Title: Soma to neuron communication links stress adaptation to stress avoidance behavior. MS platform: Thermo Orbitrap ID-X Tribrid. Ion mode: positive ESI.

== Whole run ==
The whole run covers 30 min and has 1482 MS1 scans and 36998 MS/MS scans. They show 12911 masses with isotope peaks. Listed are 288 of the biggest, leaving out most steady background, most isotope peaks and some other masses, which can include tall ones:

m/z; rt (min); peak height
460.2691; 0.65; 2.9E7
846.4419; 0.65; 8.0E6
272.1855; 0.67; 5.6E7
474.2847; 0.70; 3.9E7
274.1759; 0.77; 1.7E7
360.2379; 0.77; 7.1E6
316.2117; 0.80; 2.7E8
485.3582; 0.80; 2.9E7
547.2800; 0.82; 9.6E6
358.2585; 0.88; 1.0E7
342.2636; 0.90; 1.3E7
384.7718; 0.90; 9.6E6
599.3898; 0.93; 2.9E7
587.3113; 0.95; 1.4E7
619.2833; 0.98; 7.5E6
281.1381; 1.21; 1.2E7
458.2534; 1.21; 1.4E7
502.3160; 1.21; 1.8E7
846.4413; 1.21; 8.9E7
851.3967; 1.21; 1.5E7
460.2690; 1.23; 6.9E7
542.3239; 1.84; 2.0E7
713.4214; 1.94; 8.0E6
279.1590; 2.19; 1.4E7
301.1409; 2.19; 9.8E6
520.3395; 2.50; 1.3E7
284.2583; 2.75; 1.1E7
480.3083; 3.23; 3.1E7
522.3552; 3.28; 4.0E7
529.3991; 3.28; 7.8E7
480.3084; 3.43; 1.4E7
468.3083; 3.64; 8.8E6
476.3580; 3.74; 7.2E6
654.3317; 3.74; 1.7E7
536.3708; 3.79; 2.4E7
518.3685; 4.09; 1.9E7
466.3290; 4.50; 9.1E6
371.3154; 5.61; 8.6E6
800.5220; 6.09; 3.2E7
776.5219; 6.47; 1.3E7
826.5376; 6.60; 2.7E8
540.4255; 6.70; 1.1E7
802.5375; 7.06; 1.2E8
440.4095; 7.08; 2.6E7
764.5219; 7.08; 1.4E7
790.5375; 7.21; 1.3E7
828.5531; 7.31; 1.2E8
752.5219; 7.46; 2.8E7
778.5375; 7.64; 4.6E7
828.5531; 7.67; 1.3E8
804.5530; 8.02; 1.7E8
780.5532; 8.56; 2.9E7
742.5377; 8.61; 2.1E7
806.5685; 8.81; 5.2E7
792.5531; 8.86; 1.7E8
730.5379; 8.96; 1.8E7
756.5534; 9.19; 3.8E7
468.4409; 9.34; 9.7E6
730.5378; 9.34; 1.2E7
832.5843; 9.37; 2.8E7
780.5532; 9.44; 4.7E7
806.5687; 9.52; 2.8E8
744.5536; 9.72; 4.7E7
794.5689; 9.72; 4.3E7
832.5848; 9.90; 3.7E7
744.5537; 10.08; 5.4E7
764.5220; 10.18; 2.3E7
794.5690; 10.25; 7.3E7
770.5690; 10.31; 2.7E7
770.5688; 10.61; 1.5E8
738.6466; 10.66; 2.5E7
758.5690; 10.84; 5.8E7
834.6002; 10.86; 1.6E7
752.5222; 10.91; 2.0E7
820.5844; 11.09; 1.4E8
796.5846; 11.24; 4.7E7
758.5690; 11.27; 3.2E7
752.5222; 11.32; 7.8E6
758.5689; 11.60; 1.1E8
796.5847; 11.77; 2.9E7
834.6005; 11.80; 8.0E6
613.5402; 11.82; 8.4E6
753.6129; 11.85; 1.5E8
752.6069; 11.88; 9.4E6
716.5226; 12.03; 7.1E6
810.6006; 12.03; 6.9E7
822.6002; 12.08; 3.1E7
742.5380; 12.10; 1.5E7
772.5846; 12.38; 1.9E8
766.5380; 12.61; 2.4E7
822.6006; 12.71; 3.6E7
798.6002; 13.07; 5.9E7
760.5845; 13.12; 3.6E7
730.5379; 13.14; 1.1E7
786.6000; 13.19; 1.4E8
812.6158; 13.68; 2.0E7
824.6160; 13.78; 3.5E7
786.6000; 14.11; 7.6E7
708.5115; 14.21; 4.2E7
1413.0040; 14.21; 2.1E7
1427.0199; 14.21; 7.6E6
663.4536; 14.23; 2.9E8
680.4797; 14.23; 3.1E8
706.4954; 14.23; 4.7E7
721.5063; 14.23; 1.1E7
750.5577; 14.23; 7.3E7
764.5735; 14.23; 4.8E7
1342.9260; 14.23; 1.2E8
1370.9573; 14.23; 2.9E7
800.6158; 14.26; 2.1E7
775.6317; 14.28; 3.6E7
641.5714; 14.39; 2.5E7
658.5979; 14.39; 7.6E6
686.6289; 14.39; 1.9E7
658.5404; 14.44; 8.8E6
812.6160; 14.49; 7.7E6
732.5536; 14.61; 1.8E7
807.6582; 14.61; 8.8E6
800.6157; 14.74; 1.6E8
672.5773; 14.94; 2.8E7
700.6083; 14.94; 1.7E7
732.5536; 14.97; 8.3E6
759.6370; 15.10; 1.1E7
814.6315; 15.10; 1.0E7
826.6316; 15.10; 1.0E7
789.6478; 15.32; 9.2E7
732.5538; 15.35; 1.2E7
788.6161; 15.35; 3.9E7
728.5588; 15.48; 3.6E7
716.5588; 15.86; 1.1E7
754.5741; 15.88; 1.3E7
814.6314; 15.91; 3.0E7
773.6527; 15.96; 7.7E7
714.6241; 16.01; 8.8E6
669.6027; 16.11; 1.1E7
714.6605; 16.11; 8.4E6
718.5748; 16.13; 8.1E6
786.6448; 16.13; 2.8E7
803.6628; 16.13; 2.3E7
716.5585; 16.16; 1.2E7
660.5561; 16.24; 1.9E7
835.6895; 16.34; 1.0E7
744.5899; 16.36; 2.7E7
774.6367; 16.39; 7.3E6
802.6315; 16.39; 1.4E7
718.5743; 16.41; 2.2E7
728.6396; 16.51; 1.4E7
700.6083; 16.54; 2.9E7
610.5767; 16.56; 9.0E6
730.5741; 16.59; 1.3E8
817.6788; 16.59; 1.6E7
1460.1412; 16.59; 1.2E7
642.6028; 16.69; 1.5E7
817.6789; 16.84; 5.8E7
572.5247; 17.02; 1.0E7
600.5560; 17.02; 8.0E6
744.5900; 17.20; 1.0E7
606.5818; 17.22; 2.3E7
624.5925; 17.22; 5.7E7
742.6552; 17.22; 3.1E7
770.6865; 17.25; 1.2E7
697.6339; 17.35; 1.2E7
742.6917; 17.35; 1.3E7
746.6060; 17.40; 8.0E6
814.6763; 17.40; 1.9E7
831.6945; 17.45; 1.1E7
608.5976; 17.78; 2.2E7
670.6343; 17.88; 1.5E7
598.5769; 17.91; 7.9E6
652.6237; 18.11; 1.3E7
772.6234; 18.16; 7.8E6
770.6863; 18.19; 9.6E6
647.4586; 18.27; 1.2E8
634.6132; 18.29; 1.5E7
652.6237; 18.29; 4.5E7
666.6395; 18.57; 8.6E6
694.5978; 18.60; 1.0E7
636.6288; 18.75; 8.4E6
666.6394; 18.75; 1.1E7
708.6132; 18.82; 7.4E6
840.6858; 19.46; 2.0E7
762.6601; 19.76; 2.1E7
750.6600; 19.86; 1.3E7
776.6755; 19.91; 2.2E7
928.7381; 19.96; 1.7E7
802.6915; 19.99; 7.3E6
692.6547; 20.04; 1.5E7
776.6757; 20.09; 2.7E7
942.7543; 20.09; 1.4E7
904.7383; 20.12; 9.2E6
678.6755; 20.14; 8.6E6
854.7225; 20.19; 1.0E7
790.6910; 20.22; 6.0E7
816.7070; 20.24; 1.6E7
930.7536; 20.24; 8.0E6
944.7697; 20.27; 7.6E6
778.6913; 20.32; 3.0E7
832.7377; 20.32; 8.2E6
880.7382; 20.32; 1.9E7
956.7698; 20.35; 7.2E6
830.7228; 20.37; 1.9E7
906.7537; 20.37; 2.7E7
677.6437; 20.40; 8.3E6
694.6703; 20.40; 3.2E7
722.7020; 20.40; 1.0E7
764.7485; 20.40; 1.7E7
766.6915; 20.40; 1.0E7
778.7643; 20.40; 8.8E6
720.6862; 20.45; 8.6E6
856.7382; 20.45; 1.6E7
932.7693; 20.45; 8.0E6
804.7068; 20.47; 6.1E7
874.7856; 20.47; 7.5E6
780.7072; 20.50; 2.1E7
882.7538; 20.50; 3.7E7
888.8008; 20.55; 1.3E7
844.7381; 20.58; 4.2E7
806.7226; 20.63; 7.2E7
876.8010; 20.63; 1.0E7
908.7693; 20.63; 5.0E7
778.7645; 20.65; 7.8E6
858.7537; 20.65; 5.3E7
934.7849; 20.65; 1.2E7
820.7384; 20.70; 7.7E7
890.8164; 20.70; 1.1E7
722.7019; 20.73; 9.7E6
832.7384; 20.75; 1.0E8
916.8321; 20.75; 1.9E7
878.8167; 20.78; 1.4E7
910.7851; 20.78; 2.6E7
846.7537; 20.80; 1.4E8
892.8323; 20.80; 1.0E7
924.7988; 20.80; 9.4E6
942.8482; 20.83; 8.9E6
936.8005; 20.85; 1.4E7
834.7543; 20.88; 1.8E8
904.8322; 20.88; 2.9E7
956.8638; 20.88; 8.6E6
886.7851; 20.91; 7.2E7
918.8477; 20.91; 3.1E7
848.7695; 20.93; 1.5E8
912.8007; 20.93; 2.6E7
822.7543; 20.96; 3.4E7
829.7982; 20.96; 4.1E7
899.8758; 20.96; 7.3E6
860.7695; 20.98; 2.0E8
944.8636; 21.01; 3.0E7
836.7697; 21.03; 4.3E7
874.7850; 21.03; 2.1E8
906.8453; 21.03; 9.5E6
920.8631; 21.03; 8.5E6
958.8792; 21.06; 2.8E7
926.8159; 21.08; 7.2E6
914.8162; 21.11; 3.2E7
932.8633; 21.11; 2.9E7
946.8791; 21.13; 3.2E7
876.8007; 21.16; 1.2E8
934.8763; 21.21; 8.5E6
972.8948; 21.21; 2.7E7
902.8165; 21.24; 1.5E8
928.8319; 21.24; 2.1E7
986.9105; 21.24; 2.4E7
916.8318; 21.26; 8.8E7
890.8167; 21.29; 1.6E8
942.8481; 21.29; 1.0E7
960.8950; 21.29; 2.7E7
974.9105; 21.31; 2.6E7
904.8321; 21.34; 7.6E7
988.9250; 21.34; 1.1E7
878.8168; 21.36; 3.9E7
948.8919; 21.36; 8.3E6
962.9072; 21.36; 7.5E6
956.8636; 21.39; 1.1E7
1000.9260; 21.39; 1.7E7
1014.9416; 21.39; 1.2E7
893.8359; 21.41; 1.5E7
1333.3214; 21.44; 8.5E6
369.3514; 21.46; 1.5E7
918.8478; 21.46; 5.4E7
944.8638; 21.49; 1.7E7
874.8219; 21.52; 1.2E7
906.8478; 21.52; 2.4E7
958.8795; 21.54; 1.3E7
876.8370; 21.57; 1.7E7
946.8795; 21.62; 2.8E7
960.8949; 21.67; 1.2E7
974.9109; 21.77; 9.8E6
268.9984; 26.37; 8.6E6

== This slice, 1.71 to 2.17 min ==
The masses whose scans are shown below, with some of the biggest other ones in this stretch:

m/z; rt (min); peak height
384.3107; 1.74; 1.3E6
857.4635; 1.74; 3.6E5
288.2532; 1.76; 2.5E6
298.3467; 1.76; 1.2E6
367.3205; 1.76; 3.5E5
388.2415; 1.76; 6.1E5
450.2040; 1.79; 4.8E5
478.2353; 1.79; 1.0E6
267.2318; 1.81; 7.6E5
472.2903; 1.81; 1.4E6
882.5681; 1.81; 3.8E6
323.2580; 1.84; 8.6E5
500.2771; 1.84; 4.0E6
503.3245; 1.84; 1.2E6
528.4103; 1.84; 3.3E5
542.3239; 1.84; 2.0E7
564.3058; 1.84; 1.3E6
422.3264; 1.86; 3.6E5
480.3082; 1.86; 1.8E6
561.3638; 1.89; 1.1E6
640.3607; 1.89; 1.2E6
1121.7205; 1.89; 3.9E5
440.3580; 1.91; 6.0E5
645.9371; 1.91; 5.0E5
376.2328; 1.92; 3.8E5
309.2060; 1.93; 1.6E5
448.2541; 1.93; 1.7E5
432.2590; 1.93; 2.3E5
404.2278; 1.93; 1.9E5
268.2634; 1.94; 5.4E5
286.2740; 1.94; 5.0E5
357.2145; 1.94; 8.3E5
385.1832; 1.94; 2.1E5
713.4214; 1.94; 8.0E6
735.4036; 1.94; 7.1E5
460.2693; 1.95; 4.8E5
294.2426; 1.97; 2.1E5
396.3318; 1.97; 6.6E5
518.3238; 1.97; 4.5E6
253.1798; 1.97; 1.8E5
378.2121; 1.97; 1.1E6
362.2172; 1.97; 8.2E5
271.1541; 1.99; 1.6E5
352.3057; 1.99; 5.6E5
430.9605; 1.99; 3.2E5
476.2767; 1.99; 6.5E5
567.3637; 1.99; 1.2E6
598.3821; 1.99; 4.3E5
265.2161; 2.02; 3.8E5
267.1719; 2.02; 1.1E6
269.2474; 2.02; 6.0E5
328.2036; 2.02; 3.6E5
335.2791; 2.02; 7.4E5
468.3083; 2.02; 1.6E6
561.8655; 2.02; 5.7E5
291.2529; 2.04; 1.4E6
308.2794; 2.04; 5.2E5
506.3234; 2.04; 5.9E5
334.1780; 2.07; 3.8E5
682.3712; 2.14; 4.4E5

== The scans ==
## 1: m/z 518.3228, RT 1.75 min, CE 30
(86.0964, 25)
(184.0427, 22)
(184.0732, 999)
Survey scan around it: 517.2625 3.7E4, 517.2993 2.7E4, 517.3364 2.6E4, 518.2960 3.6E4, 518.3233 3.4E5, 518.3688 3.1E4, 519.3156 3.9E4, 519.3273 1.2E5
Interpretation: Probably LPC 18:3, C26H48NO7P, as [M+H]+. (p = 0.85).
Peaks: 184.0732 C5H15NO4P+

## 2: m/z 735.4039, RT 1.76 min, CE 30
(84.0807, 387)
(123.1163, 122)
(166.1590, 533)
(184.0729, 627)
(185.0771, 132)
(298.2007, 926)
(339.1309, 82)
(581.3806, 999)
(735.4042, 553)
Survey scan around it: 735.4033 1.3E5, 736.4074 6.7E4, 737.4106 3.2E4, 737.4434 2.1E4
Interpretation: By mass alone: 166.1590 C11H20N+, 123.1163 C9H15+, 84.0807 C5H10N+. Commonly read as 84.0807 (lysine or pipecolate immonium), though other structures fit. No confident formula. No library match.

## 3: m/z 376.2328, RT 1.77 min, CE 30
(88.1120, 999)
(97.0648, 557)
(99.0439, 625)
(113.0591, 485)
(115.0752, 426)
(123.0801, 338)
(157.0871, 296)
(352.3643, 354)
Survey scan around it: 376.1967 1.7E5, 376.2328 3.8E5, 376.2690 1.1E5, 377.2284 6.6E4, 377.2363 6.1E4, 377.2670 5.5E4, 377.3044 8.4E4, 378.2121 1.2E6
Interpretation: Ion formula probably C18H34NO7+. (p = 0.67).
Peaks: 123.0801 C8H11O+; 115.0752 C6H11O2+; 113.0591 C6H9O2+; 99.0439 C5H7O2+; 97.0648 C6H9O+; 88.1120 C5H14N+

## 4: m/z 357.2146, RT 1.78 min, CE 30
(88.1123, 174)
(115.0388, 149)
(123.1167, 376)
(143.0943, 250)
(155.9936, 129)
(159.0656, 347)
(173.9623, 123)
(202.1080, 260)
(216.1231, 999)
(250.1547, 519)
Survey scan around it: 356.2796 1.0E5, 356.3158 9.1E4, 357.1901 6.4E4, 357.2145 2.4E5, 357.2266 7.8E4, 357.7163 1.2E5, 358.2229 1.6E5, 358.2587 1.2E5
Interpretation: By mass alone: 123.1167 C9H15+, 115.0388 C5H7O3+, 88.1123 C5H14N+. No confident formula. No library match. The spectrum may be mixed.

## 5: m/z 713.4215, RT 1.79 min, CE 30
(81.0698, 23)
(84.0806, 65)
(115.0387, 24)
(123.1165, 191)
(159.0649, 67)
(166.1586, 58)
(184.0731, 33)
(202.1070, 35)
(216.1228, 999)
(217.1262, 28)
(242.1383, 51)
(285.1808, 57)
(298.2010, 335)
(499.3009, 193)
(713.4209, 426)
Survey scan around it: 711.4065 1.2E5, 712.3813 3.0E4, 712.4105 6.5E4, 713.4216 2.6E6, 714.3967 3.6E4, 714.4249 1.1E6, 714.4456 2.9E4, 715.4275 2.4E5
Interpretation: Ion formula probably C36H61N2O12+. (p = 0.67).
Peaks: 713.4209 C36H61N2O12+ (precursor); 499.3009 C25H43N2O8+; 298.2010 C16H28NO4+; 285.1808 C14H25N2O4+; 242.1383 C12H20NO4+; 216.1228 C10H18NO4+; 166.1586 C11H20N+; 159.0649 C7H11O4+; 123.1165 C9H15+; 84.0806 C5H10N+

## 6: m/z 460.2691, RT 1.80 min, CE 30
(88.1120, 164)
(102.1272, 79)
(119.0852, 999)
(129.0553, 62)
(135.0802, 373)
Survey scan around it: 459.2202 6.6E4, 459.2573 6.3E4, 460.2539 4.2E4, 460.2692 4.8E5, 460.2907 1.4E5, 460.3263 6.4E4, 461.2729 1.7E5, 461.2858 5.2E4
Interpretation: Ion formula probably C26H38NO6+. (p = 0.77).
Peaks: 135.0802 C9H11O+; 129.0553 C6H9O3+; 119.0852 C9H11+; 102.1272 C6H16N+; 88.1120 C5H14N+

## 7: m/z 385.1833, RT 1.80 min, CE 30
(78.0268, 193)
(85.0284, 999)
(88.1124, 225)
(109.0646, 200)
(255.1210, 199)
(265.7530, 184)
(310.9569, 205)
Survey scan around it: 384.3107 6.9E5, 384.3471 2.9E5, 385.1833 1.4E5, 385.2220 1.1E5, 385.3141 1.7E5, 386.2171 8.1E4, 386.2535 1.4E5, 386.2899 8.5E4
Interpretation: By mass alone: 109.0646 C7H9O+, 85.0284 C4H5O2+. No confident formula. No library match. The spectrum may be mixed.

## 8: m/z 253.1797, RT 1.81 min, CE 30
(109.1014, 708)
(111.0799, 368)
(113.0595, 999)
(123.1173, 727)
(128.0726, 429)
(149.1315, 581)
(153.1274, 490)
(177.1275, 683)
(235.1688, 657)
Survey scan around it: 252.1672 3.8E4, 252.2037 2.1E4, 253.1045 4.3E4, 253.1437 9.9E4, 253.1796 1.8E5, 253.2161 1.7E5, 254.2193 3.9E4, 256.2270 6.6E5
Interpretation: C15H25O3+; most likely C15H24O3 as [M+H]+. No structure assigned. (p = 0.91).
Peaks: 235.1688 C15H23O2+ loss of H2O; 177.1275 C12H17O+ loss of C3H8O2; 153.1274 C10H17O+ loss of C5H8O2; 149.1315 C11H17+ loss of C4H8O3; 123.1173 C9H15+ loss of C6H10O3; 113.0595 C6H9O2+ loss of C9H16O; 111.0799 C7H11O+ loss of C8H14O2; 109.1014 C8H13+ loss of C7H12O3

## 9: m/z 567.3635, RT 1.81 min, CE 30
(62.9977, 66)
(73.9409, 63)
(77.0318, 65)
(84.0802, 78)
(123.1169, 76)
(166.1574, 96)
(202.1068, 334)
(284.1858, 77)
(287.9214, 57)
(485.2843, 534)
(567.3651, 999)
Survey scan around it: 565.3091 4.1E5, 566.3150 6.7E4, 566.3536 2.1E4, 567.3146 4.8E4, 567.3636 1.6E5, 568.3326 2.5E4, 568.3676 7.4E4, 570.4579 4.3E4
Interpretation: C30H51N2O8+; most likely C30H50N2O8 as [M+H]+. No structure assigned. (p = 0.72).
Peaks: 567.3651 C30H51N2O8+ (precursor); 485.2843 C24H41N2O8+ loss of C6H10; 284.1858 C15H26NO4+; 202.1068 C9H16NO4+; 123.1169 C9H15+; 84.0802 C5H10N+

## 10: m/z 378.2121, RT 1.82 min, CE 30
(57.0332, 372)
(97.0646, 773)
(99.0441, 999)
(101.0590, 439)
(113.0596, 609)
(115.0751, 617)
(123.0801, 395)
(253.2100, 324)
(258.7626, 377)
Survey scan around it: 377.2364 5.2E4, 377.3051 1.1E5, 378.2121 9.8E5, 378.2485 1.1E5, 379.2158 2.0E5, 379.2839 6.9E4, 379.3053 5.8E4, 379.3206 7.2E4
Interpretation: C17H32NO8+; most likely C17H28O8 as [M+NH4]+. No structure assigned. (p = 0.91).
Peaks: 123.0801 C8H11O+; 115.0751 C6H11O2+; 113.0596 C6H9O2+; 101.0590 C5H9O2+; 99.0441 C5H7O2+; 97.0646 C6H9O+; 57.0332 C3H5O+
Chance of each structure for C17H28O8 [M+NH4]+: C(OCC(COCC1CO1)(COCC1CO1)COCC1CO1)C1CO1 0.29; CCC(=O)OCC(COC(=O)CC)(COC(=O)CC)COC(=O)CC 0.05; none of these 0.66

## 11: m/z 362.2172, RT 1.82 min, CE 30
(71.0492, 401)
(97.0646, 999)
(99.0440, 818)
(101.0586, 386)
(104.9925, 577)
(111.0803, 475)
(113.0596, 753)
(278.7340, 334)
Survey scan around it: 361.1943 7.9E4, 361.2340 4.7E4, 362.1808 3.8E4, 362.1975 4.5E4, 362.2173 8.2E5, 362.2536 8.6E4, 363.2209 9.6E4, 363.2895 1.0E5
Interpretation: The ion is C17H32NO7+. (p = 0.97).
Peaks: 113.0596 C6H9O2+; 111.0803 C7H11O+; 101.0586 C5H9O2+; 99.0440 C5H7O2+; 97.0646 C6H9O+; 71.0492 C4H7O+
Chance of each structure for C17H28O7 [M+NH4]+: [6-oxo-6-(2-prop-2-enoyloxyethoxy)hexyl] 6-hydroxyhexanoate, C=CC(=O)OCCOC(=O)CCCCCOC(=O)CCCCCO 0.11; C=CC(=O)OCCCOC(C1COC(C)(C)O1)C1COC(C)(C)O1 0.04; none of these 0.85

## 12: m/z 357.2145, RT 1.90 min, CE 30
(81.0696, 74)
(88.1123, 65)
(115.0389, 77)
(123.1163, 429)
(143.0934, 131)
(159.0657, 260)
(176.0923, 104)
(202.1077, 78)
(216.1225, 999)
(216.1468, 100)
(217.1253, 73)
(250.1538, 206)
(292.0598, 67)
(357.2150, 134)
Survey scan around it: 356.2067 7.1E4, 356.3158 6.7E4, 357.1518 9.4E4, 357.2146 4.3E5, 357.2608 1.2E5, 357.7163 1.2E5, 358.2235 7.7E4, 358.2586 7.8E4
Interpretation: By mass alone: 123.1163 C9H15+, 115.0389 C5H7O3+, 88.1123 C5H14N+, 81.0696 C6H9+. No confident formula. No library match. The spectrum may be mixed.

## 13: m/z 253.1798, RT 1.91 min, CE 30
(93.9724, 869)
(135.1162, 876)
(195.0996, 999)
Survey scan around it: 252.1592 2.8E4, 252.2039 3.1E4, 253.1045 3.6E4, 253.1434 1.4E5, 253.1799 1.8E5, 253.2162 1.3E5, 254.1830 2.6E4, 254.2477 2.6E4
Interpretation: The ion is C15H25O3+. This scan alone may not settle the call. Some main peaks are unassigned, so the spectrum may be mixed. The spectrum may be mixed.

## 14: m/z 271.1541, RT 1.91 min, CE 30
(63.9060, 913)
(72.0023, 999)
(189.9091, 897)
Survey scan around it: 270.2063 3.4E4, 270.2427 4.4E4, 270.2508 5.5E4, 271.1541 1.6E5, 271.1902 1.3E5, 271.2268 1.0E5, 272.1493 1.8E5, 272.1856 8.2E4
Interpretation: Ion formula probably C14H23O5+. Another ion of the same compound would help confirm this. Some main peaks are unassigned, so the spectrum may be mixed. The spectrum may be mixed.

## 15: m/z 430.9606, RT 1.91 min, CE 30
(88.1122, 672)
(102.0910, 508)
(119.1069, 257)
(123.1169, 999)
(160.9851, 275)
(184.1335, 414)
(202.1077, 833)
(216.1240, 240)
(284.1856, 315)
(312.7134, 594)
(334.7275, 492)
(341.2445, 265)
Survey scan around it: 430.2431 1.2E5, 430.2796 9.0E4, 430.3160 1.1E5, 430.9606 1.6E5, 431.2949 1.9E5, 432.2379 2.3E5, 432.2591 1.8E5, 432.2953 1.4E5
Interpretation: By mass alone: 123.1169 C9H15+, 102.0910 C5H12NO+, 88.1122 C5H14N+. No confident formula. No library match. The spectrum may be mixed.

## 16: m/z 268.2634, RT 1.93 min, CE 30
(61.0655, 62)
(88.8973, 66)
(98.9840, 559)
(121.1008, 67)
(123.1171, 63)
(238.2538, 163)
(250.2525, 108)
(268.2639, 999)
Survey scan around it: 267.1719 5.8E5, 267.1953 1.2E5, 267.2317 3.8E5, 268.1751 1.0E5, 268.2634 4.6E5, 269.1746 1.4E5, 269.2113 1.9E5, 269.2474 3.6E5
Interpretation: Ion formula probably C17H34NO+.

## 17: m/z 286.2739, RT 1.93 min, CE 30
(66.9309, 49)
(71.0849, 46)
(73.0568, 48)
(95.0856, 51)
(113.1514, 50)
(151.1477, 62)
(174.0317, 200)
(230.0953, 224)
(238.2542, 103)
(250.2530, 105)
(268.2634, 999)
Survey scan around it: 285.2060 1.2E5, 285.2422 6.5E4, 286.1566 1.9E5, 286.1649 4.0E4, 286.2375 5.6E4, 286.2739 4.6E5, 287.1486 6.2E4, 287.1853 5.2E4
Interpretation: C17H36NO2+; most likely C17H35NO2 as [M+H]+. No structure assigned. (p = 0.98).
Peaks: 268.2634 C17H34NO+ loss of H2O; 250.2530 C17H32N+ loss of 2 H2O; 151.1477 C11H19+; 95.0856 C7H11+; 71.0849 C5H11+

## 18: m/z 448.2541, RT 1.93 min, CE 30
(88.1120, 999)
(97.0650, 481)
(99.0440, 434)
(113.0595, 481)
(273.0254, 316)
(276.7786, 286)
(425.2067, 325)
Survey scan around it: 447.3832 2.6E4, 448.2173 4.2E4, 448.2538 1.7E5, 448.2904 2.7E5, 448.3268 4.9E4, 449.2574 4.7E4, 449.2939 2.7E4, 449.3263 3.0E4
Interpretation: The ion is C21H38NO9+. This scan alone may not settle the call. (p = 0.96) The spectrum may be mixed.
Peaks: 113.0595 C6H9O2+; 99.0440 C5H7O2+; 97.0650 C6H9O+; 88.1120 C5H14N+

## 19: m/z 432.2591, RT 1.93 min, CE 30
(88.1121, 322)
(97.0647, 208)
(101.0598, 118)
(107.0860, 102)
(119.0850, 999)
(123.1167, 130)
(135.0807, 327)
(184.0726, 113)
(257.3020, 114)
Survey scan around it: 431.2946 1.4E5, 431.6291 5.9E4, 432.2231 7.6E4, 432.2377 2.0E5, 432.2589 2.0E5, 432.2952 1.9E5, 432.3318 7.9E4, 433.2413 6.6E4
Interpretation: By mass alone: 123.1167 C9H15+, 119.0850 C9H11+, 101.0598 C5H9O2+, 97.0647 C6H9O+, 88.1121 C5H14N+. No confident formula. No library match. The spectrum may be mixed.

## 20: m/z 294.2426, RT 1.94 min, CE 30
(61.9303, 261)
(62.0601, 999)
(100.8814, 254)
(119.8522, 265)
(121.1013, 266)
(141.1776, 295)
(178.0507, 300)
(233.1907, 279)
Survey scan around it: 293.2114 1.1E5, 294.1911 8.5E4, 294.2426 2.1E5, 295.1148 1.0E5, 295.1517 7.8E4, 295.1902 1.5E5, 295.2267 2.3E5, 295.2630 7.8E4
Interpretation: A weak lead: NAE 16:3, C18H31NO2, [M+H]+. The spectrum may be mixed.

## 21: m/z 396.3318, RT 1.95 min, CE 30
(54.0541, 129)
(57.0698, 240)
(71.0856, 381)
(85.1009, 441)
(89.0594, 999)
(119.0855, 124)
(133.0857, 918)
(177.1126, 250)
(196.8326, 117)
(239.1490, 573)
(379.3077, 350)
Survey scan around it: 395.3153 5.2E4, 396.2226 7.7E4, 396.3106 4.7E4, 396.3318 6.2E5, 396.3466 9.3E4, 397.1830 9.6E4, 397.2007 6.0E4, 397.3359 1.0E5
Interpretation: Tentatively 2-[2-[2-[2-(2-decoxyethoxy)ethoxy]ethoxy]ethoxy]ethanol, CCCCCCCCCCOCCOCCOCCOCCOCCO or a related isomer (C20H42O6, [M+NH4]+). (p = 0.51). Class: Organooxygen compounds.
Peaks: 239.1490 C10H23O6+ loss of C10H23N; 177.1126 C8H17O4+; 133.0857 C6H13O3+; 119.0855 C9H11+; 89.0594 C4H9O2+; 85.1009 C6H13+; 71.0856 C5H11+; 57.0698 C4H9+

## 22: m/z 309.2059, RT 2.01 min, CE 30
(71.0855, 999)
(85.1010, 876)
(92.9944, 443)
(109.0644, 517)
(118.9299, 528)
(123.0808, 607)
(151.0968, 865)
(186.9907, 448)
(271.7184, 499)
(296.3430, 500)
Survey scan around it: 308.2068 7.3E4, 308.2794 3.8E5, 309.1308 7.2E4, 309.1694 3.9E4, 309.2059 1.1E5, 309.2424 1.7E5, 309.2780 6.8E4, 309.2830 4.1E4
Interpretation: The ion is C18H29O4+. (p = 0.95).
Peaks: 151.0968 C6H15O4+ loss of C12H14; 123.0808 C8H11O+ loss of C10H18O3; 109.0644 C7H9O+; 85.1010 C6H13+; 71.0855 C5H11+
Chance of each structure for C18H28O4 [M+H]+: 5-O-Methylembelin, CCCCCCCCCCCC1=C(O)C(=O)C=C(OC)C1=O 0.46; none of these 0.54

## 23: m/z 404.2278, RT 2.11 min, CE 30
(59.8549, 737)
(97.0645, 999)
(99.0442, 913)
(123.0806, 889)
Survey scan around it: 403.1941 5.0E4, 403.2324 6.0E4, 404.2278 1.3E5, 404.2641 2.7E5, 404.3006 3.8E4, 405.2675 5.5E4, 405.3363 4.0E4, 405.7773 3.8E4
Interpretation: Ion formula probably C19H34NO8+. (p = 0.64) The spectrum may be mixed.
Peaks: 123.0806 C8H11O+; 99.0442 C5H7O2+; 97.0645 C6H9O+
Chance of each structure for C19H30O8 [M+NH4]+: C=CC(=O)OCCOC(=O)CCCCCOC(=O)CCCCCOC(C)=O 0.18; none of these 0.82

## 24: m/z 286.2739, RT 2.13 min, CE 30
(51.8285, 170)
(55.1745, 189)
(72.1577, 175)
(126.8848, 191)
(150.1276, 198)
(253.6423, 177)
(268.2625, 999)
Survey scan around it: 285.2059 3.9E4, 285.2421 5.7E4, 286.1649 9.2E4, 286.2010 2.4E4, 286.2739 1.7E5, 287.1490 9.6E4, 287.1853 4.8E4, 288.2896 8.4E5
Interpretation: The ion is C17H36NO2+. (p = 0.98) The spectrum may be mixed.
Peaks: 268.2625 C17H34NO+ loss of H2O; 150.1276 C10H16N+

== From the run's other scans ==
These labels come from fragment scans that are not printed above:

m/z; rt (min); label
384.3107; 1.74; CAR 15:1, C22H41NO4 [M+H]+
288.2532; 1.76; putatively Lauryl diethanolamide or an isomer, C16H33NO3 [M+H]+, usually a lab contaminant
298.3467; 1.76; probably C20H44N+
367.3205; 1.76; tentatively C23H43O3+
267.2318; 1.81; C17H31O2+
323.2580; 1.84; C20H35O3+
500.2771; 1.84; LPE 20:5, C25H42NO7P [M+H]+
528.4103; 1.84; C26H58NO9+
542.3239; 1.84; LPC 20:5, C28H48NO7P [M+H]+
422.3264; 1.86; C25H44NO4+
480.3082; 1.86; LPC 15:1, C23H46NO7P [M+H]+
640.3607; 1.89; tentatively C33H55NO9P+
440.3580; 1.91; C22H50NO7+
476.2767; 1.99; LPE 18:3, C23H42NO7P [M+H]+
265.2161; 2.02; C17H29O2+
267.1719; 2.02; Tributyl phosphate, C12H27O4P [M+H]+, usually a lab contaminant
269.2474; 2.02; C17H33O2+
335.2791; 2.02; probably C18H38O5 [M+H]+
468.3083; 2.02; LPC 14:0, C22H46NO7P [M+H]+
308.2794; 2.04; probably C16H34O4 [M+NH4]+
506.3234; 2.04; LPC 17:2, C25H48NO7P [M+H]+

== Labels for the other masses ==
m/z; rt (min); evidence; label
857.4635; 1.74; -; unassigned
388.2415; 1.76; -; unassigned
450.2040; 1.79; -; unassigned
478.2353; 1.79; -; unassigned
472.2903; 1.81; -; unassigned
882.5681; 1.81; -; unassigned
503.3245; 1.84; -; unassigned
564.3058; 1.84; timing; probably [M+Na]+ of the molecule that gives 542.3239 (LPC 20:5)
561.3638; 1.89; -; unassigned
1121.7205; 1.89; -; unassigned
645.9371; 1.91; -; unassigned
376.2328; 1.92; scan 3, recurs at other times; tentatively C18H34NO7+ (perhaps background, or a peak's tail)
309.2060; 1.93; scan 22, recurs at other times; C18H29O4+ (perhaps background, or a peak's tail)
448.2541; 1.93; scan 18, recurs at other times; probably C21H38NO9+ (the spectrum may be mixed) (perhaps background, or a peak's tail)
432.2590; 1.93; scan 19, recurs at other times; unassigned (perhaps background, or a peak's tail)
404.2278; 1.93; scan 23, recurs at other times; tentatively C19H34NO8+ (the spectrum may be mixed) (perhaps background, or a peak's tail)
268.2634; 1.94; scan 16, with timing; probably [M+H-H2O]+ of the molecule that gives 286.2740 (C17H35NO2)
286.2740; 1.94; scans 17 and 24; probably C17H35NO2 [M+H]+
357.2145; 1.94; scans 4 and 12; unassigned
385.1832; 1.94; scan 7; unassigned
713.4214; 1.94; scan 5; tentatively C36H61N2O12+
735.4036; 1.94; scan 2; unassigned
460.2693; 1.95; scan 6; tentatively C26H38NO6+
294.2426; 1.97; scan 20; tentatively NAE 16:3, C18H31NO2 [M+H]+ (the spectrum may be mixed)
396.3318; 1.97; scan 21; tentatively 2-[2-[2-[2-(2-decoxyethoxy)ethoxy]ethoxy]ethoxy]ethanol or an isomer, C20H42O6 [M+NH4]+, usually a lab contaminant
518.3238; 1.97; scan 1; likely LPC 18:3, C26H48NO7P [M+H]+
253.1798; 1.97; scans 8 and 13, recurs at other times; probably C15H24O3 [M+H]+ (perhaps background, or a peak's tail)
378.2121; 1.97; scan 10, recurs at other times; probably C17H28O8 [M+NH4]+ (perhaps background, or a peak's tail)
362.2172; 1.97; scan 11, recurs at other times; C17H32NO7+ (perhaps background, or a peak's tail)
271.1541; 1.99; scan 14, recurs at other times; tentatively C14H23O5+ (the spectrum may be mixed) (perhaps background, or a peak's tail)
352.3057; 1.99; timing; probably [M+NH4]+ of the molecule that gives 335.2791 (C18H38O5)
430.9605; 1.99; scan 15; unassigned
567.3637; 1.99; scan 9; probably C30H50N2O8 [M+H]+
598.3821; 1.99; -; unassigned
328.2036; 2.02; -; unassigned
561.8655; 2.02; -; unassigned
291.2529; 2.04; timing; probably [M+H]+ of the molecule that gives 308.2794 (C16H34O4)
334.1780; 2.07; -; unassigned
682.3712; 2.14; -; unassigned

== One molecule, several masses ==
- At 1.84 min, 2 masses probably come from one molecule, LPC 20:5 (C28H48NO7P): 542.3239 [M+H]+ and 564.3058 [M+Na]+.
- At 1.94 min, 2 masses probably come from one molecule, C17H35NO2: 286.2740 [M+H]+ and 268.2634 [M+H-H2O]+.
- At 2.02 min, 2 masses probably come from one molecule, C18H38O5: 335.2791 [M+H]+ and 352.3057 [M+NH4]+.
- At 2.04 min, 2 masses probably come from one molecule, C16H34O4: 308.2794 [M+NH4]+ and 291.2529 [M+H]+.